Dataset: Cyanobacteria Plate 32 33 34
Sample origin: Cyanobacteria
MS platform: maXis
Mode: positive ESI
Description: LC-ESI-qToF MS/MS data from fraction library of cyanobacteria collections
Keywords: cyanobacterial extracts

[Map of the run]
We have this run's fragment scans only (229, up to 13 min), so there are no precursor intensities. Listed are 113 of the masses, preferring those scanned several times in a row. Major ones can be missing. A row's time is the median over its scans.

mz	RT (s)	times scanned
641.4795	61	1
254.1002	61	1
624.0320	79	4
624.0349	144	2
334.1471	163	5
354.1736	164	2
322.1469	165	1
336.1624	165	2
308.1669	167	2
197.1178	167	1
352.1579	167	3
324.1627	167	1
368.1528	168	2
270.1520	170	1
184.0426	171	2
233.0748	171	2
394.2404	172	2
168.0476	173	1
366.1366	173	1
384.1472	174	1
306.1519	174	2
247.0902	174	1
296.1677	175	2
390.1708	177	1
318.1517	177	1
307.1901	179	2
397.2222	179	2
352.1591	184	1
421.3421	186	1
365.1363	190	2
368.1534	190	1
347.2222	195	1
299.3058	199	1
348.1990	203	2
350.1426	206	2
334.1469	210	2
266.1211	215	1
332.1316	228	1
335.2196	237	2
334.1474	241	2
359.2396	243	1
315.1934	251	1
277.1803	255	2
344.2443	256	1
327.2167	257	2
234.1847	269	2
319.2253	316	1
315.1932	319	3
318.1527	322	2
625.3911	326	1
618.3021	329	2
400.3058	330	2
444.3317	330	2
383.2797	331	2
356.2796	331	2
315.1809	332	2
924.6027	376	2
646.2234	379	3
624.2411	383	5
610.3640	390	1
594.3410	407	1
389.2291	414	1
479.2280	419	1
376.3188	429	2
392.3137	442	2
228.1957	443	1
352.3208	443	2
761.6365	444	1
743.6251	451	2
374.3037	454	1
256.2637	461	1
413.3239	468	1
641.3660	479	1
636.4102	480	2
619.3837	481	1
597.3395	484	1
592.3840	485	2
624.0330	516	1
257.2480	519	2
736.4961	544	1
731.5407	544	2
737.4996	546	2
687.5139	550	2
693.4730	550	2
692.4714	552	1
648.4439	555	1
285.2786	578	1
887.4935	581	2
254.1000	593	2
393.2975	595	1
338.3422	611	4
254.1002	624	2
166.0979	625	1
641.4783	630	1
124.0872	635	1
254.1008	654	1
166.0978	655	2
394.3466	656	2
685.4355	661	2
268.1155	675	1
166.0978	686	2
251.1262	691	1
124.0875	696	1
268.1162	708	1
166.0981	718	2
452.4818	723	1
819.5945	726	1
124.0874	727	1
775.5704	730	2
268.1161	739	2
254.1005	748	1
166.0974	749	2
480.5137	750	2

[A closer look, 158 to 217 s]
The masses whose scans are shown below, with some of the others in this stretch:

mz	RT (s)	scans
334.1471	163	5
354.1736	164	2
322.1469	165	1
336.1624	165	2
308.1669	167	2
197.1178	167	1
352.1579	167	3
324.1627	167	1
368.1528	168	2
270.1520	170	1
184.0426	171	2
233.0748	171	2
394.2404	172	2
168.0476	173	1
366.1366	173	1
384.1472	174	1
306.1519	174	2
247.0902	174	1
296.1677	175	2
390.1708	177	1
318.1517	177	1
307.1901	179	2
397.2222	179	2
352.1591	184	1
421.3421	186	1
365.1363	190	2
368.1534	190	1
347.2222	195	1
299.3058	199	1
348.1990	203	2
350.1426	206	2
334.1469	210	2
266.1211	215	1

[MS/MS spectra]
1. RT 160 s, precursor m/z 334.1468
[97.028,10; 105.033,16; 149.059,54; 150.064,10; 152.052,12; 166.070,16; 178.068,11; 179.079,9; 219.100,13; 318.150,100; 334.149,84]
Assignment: Tentative composition C18H24NO3S+.

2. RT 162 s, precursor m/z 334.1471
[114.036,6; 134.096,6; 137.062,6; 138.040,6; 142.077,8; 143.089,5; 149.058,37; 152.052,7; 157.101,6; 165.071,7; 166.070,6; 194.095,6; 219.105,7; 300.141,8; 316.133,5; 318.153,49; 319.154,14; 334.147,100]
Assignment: Tentative composition C18H24NO3S+.

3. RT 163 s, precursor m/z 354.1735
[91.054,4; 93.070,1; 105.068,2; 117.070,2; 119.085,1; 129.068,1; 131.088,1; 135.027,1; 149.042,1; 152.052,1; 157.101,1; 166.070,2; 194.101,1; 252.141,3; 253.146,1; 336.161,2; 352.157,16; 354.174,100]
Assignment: Ion C18H28NO4S+, likely [M+H]+ of C18H27NO4S; structure open.

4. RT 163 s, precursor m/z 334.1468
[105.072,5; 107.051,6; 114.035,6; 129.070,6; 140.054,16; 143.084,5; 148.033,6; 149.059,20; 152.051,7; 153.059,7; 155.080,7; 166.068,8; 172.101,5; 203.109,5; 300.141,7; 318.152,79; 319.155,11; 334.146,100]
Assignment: Tentative composition C18H24NO3S+.

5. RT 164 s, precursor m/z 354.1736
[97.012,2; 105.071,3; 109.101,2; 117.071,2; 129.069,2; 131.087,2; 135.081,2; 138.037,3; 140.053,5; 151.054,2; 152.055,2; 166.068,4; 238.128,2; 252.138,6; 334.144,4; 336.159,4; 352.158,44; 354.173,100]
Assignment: Tentative composition C18H28NO4S+. This scan alone may not settle the call.

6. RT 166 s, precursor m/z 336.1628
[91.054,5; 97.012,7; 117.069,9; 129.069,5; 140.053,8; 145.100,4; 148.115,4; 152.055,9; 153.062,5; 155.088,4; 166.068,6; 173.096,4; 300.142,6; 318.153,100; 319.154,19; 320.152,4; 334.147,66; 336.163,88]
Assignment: Comes out with scan 3, and the two masses fit one molecule, C18H27NO4S, as [M+H]+ there and [M+H-H2O]+ here. The ion is then C18H26NO3S+.
Peak formulas, by exact mass:
91.054 C7H7+
117.069 C9H9+
129.069 C10H9+
140.053 C7H10NS+
145.100 C11H13+
148.115 C7H18NS+
155.088 C9H15S+
166.068 C9H12NS+
300.142 C18H22NOS+ (2 H2O lost)
318.153 C18H24NO2S+ (H2O lost)
336.163 precursor
Chance of each structure for C18H25NO3S [M+H]+:
O=C1NC(C(=O)O)CCCCCCc2cccc(c2)CC1CS (0.10)
O=C1NC(C(=O)O)CCCCCCc2ccccc2CC1CS (0.03)
not listed (0.87)

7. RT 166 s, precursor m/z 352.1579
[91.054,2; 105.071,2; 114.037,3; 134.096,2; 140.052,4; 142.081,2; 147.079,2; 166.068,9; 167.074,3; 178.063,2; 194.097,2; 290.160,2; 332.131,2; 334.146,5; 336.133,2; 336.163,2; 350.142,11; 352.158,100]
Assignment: Tentative composition C18H26NO4S+. Confidence 0.69.
Peak formulas, by exact mass:
91.054 C7H7+
105.071 C8H9+
114.037 C5H8NS+
134.096 C9H12N+
140.052 C7H10NS+
166.068 C9H12NS+
178.063 C10H10O3+•
334.146 C18H24NO3S+ (H2O lost)
352.158 precursor
Chance of each structure for C18H25NO4S [M+H]+:
Estradiol sulfamate, CC12CCC3c4ccc(OS(N)(=O)=O)cc4CCC3C1CCC2O (0.28)
not listed (0.72)

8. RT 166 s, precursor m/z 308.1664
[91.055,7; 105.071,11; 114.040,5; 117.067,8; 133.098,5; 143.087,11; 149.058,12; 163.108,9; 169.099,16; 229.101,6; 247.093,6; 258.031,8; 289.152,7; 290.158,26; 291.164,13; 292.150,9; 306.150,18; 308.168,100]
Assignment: By mass alone: 105.071 C8H9+, 91.055 C7H7+.

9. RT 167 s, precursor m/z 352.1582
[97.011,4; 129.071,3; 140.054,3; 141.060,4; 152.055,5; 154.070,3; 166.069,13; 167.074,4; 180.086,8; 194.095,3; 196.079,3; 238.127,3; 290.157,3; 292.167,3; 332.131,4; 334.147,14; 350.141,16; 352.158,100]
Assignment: Tentative composition C18H26NO4S+. Confidence 0.63.
Peak formulas, by exact mass:
97.011 C5H5S+
166.069 C9H12NS+
196.079 C10H14NOS+
238.127 C13H20NOS+
290.157 C17H24NOS+ (CH2O3 lost)
292.167 C17H24O4+•
334.147 C18H24NO3S+ (H2O lost)
352.158 precursor
Chance of each structure for C18H25NO4S [M+H]+:
Estradiol sulfamate, CC12CCC3c4ccc(OS(N)(=O)=O)cc4CCC3C1CCC2O (0.24)
not listed (0.76)

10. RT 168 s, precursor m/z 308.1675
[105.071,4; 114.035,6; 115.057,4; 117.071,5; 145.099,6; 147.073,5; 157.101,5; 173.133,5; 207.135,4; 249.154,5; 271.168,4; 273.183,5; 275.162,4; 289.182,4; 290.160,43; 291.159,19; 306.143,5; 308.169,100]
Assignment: By mass alone: 173.133 C13H17+, 157.101 C12H13+, 117.071 C9H9+, 105.071 C8H9+.

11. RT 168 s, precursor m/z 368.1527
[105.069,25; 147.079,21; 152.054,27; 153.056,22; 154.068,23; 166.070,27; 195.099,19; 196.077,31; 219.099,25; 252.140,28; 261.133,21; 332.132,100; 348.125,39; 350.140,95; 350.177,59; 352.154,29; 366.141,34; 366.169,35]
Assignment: Tentative composition C18H26NO5S+. This scan alone may not settle the call. Confidence 0.88.
Peak formulas, by exact mass:
105.069 C8H9+
153.056 C11H7N+•
154.068 C8H12NS+
252.140 C14H22NOS+
332.132 C18H22NO3S+ (2 H2O lost)
350.140 C18H24NO4S+ (H2O lost)
Chance of each structure for C18H25NO5S [M+H]+:
Estriol sulfamate, CC12CCC3c4ccc(OS(N)(=O)=O)cc4CCC3C1CC(O)C2O (0.26)
not listed (0.74)

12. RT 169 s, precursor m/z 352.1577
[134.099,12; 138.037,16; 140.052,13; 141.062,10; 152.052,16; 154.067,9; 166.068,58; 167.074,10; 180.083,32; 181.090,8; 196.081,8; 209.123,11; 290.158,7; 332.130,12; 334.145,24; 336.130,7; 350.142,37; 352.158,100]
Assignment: Tentative composition C18H26NO4S+. Possibly formed in the source. Confidence 0.64.
Peak formulas, by exact mass:
134.099 C6H16NS+
138.037 C7H8NS+
140.052 C7H10NS+
152.052 C8H10NS+
166.068 C9H12NS+
167.074 C6H15O3S+
180.083 C10H14NS+
181.090 C7H17O3S+
209.123 C12H19NS+•
290.158 C17H24NOS+ (CH2O3 lost)
334.145 C18H24NO3S+ (H2O lost)
352.158 precursor

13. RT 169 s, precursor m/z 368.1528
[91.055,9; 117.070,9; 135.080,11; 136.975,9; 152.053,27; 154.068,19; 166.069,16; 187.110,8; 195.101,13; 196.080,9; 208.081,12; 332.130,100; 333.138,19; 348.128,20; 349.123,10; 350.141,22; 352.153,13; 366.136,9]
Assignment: Ion formula C18H26NO5S+; adduct and structure open. Confidence 0.90.
Peak formulas, by exact mass:
91.055 C7H7+
117.070 C9H9+
135.080 C9H11O+
152.053 C8H10NS+
154.068 C8H12NS+
166.069 C9H12NS+
195.101 C11H15O3+
196.080 C10H14NOS+
332.130 C18H22NO3S+ (2 H2O lost)
333.138 C18H23NO3S+•
350.141 C18H24NO4S+ (H2O lost)
Chance of each structure for C18H25NO5S [M+H]+:
Estriol sulfamate, CC12CCC3c4ccc(OS(N)(=O)=O)cc4CCC3C1CC(O)C2O (0.32)
not listed (0.68)

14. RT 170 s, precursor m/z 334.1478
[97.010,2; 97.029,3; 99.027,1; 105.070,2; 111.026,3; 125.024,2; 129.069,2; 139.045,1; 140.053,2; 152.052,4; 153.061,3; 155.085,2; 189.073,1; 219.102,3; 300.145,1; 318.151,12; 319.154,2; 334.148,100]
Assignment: Tentative composition C18H24NO3S+. This scan alone may not settle the call. Confidence 0.68.
Peak formulas, by exact mass:
97.010 C5H5S+
97.029 C5H5O2+
99.027 C5H7S+
105.070 C8H9+
111.026 C6H7S+
125.024 C6H5O3+
129.069 C10H9+
139.045 C7H9NS+•
140.053 C7H10NS+
152.052 C8H10NS+
153.061 C8H11NS+•
155.085 C12H11+
189.073 C12H13S+
219.102 C13H15O3+
334.148 precursor
Chance of each structure for C18H23NO3S [M+H]+:
ciglitazone, CC1(COc2ccc(CC3SC(=O)N=C3O)cc2)CCCCC1 (0.16)
not listed (0.84)

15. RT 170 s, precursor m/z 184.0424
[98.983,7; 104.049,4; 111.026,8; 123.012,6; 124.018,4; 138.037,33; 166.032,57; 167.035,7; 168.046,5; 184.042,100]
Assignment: Ion C8H10NO2S+, likely [M+H]+ of C8H9NO2S; structure open. Confidence 0.92.
Peak formulas, by exact mass:
104.049 C7H6N+ (CH4O2S lost)
111.026 C6H7S+ (C2H3NO2 lost)
138.037 C7H8NS+ (CH2O2 lost)
166.032 C8H8NOS+ (H2O lost)
184.042 precursor

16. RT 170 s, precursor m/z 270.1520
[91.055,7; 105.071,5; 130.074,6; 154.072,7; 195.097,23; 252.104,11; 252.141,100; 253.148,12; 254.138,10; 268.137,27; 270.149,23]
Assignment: Mass differences fit H2O to 252.141. By mass alone: 91.055 C7H7+. Formula candidates: C14H24NO2S+ 0.48.

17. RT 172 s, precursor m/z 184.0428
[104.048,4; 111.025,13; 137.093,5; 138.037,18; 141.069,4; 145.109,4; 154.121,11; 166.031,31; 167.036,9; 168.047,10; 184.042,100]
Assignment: Ion C8H10NO2S+, likely [M+H]+ of C8H9NO2S; structure open. Confidence 0.89.
Peak formulas, by exact mass:
111.025 C6H7S+ (C2H3NO2 lost)
138.037 C7H8NS+ (CH2O2 lost)
166.031 C8H8NOS+ (H2O lost)
184.042 precursor

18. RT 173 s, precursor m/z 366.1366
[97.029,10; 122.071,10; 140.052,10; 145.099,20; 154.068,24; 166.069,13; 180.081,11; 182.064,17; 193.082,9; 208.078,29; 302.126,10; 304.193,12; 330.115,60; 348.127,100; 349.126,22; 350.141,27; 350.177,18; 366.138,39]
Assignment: Tentative composition C18H24NO5S+. Confidence 0.58.
Peak formulas, by exact mass:
97.029 C5H5O2+
140.052 C7H10NS+
154.068 C8H12NS+
166.069 C9H12NS+
182.064 C9H12NOS+
208.078 C11H14NOS+
330.115 C18H20NO3S+ (2 H2O lost)
348.127 C18H22NO4S+ (H2O lost)
366.138 precursor

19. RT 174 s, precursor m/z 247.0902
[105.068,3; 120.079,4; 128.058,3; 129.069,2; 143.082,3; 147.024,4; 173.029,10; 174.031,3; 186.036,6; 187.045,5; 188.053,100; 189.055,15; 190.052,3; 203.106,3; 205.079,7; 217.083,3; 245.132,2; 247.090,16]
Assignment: Formula candidates: C13H15N2OS+ 0.48.

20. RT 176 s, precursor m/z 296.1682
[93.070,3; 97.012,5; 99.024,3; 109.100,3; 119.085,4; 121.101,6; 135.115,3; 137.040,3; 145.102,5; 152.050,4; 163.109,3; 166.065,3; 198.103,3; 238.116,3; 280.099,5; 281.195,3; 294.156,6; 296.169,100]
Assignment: Tentative composition C16H26NO2S+.

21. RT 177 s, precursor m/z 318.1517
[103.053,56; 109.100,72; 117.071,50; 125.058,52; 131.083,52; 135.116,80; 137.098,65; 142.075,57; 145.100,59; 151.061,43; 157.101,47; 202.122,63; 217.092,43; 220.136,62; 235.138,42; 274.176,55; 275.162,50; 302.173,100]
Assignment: Tentative composition C16H25NNaO2S+. This ion alone may not settle the call. Confidence 0.74.
Peak formulas, by exact mass:
109.100 C8H13+
157.101 C12H13+
202.122 C13H16NO+
217.092 C13H15NS+•
220.136 C10H22NO2S+ (C6H3Na lost)
235.138 C14H21NS+•
274.176 C15H25NNaO2+ (CS lost)

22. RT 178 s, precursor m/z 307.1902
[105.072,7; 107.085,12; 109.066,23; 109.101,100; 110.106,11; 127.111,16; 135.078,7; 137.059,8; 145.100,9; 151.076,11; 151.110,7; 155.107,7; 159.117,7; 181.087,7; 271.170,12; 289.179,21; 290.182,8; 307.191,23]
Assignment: Ion formula C18H27O4+; adduct and structure open. Confidence 0.98.
Peak formulas, by exact mass:
107.085 C8H11+
109.101 C8H13+
127.111 C8H15O+
137.059 C8H9O2+
151.076 C9H11O2+
155.107 C9H15O2+
159.117 C12H15+
181.087 C10H13O3+
271.170 C18H23O2+ (2 H2O lost)
289.179 C18H25O3+ (H2O lost)
307.191 precursor

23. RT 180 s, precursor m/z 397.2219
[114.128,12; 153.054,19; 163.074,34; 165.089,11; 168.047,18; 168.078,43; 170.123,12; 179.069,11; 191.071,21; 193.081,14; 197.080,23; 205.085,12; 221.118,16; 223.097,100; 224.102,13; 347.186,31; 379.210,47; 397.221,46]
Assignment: Ion C21H33O7+, likely [M+H]+ of C21H32O7; structure open. Confidence 0.87.
Peak formulas, by exact mass:
153.054 C8H9O3+
168.078 C9H12O3+•
179.069 C10H11O3+
191.071 C11H11O3+
197.080 C10H13O4+
205.085 C12H13O3+
221.118 C13H17O3+
223.097 C12H15O4+
347.186 C20H27O5+
379.210 C21H31O6+ (H2O lost)
397.221 precursor

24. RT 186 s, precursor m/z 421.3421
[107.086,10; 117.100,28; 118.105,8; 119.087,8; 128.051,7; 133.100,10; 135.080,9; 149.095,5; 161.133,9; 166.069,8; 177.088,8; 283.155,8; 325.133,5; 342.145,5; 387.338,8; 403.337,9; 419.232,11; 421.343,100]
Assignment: By mass alone: 161.133 C12H17+, 107.086 C8H11+.

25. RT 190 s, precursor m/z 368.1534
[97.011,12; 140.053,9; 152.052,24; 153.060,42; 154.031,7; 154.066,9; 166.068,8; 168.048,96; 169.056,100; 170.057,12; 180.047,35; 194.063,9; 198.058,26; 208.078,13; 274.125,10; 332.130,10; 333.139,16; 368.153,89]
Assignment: Formula candidates: C18H26NO5S+ 0.76. The first would be C18H25NO5S as [M+H]+. Assuming C18H26NO5S+: assigned ions: 332.130 C18H22NO3S+, 274.125 C16H20NOS+, 208.078 C11H14NOS+, 198.058 C9H12NO2S+, 194.063 C10H12NOS+, 180.047 C9H10NOS+, 168.048 C8H10NOS+, 166.068 C9H12NS+, 154.031 C7H8NOS+, 152.052 C8H10NS+, 140.053 C7H10NS+, 97.011 C5H5S+.

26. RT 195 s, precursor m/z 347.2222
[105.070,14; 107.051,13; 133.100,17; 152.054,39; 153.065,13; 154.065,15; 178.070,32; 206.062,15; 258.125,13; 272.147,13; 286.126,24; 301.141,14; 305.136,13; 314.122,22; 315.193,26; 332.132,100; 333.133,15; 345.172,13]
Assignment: Tentative composition C21H31O4+. Much of the strong signal is not assigned to this ion.

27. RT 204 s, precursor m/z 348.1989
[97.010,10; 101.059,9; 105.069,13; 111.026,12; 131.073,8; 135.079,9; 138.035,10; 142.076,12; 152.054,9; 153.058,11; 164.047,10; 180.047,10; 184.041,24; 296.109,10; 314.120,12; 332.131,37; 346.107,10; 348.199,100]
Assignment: By mass alone: 105.069 C8H9+.

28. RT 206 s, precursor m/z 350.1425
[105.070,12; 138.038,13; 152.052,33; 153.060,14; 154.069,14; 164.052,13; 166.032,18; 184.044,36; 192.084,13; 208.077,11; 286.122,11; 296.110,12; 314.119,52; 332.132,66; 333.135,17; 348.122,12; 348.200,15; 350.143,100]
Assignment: Ion C18H24NO4S+, likely [M+H]+ of C18H23NO4S; structure open. Confidence 0.83.
Peak formulas, by exact mass:
105.070 C8H9+
138.038 C7H8NS+
152.052 C8H10NS+
153.060 C8H11NS+•
154.069 C8H12NS+
164.052 C9H10NS+
166.032 C8H8NOS+
184.044 C8H10NO2S+
192.084 C11H14NS+
208.077 C11H14NOS+
286.122 C14H22O4S+•
296.110 C18H18NOS+ (3 H2O lost)
314.119 C18H20NO2S+ (2 H2O lost)
332.132 C18H22NO3S+ (H2O lost)
350.143 precursor

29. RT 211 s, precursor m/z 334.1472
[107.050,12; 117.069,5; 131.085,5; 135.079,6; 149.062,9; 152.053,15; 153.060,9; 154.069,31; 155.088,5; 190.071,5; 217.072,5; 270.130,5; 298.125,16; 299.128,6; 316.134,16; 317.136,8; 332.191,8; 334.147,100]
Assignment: Ion C18H24NO3S+, likely [M+H]+ of C18H23NO3S; structure open. This scan alone may not settle the call. Confidence 0.81.
Peak formulas, by exact mass:
131.085 C10H11+
135.079 C9H11O+
149.062 C6H13O2S+
152.053 C8H10NS+
153.060 C8H11NS+•
154.069 C8H12NS+
155.088 C9H15S+
270.130 C17H20NS+ (CH2O2 + H2O lost)
298.125 C18H20NOS+ (2 H2O lost)
334.147 precursor

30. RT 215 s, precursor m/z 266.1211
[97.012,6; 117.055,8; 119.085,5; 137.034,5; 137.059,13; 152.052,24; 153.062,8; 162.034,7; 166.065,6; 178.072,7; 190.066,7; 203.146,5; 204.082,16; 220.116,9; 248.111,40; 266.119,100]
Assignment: Tentative composition C14H20NO2S+. Confidence 0.64.
Peak formulas, by exact mass:
119.085 C9H11+
137.059 C8H9O2+
152.052 C8H10NS+
153.062 C8H11NS+•
166.065 C12H8N+
220.116 C13H18NS+ (CH2O2 lost)
248.111 C14H18NOS+ (H2O lost)
266.119 precursor

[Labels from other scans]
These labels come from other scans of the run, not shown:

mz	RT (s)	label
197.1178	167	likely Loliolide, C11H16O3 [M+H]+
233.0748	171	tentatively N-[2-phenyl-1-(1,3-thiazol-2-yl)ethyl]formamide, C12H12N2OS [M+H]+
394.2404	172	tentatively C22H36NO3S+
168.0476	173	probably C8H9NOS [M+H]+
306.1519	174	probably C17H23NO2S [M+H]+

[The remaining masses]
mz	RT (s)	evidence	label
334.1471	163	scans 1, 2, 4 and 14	tentatively C18H24NO3S+
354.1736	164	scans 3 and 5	probably C18H27NO4S [M+H]+
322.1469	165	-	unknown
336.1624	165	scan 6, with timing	probably [M+H-H2O]+ of the molecule that gives 354.1736 (C18H27NO4S)
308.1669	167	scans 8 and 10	unknown
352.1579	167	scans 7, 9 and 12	tentatively C18H26NO4S+
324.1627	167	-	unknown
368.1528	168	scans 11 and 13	tentatively C18H26NO5S+
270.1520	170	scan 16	unknown
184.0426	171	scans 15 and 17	probably C8H9NO2S [M+H]+
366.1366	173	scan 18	tentatively C18H24NO5S+
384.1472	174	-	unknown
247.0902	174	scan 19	unknown
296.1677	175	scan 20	tentatively C16H26NO2S+
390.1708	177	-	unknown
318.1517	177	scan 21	tentatively C16H25NNaO2S+
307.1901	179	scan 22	C18H27O4+
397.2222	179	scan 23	probably C21H32O7 [M+H]+
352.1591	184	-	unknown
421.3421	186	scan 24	unknown
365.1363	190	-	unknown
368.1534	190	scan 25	unknown
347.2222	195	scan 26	tentatively C21H31O4+ (the spectrum may be mixed)
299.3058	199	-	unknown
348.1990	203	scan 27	unknown
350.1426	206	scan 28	probably C18H23NO4S [M+H]+
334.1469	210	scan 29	probably C18H23NO3S [M+H]+
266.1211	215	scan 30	tentatively C14H20NO2S+

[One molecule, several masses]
- At 164 s, 2 masses probably come from one molecule, C18H27NO4S: 354.1736 [M+H]+ and 336.1624 [M+H-H2O]+.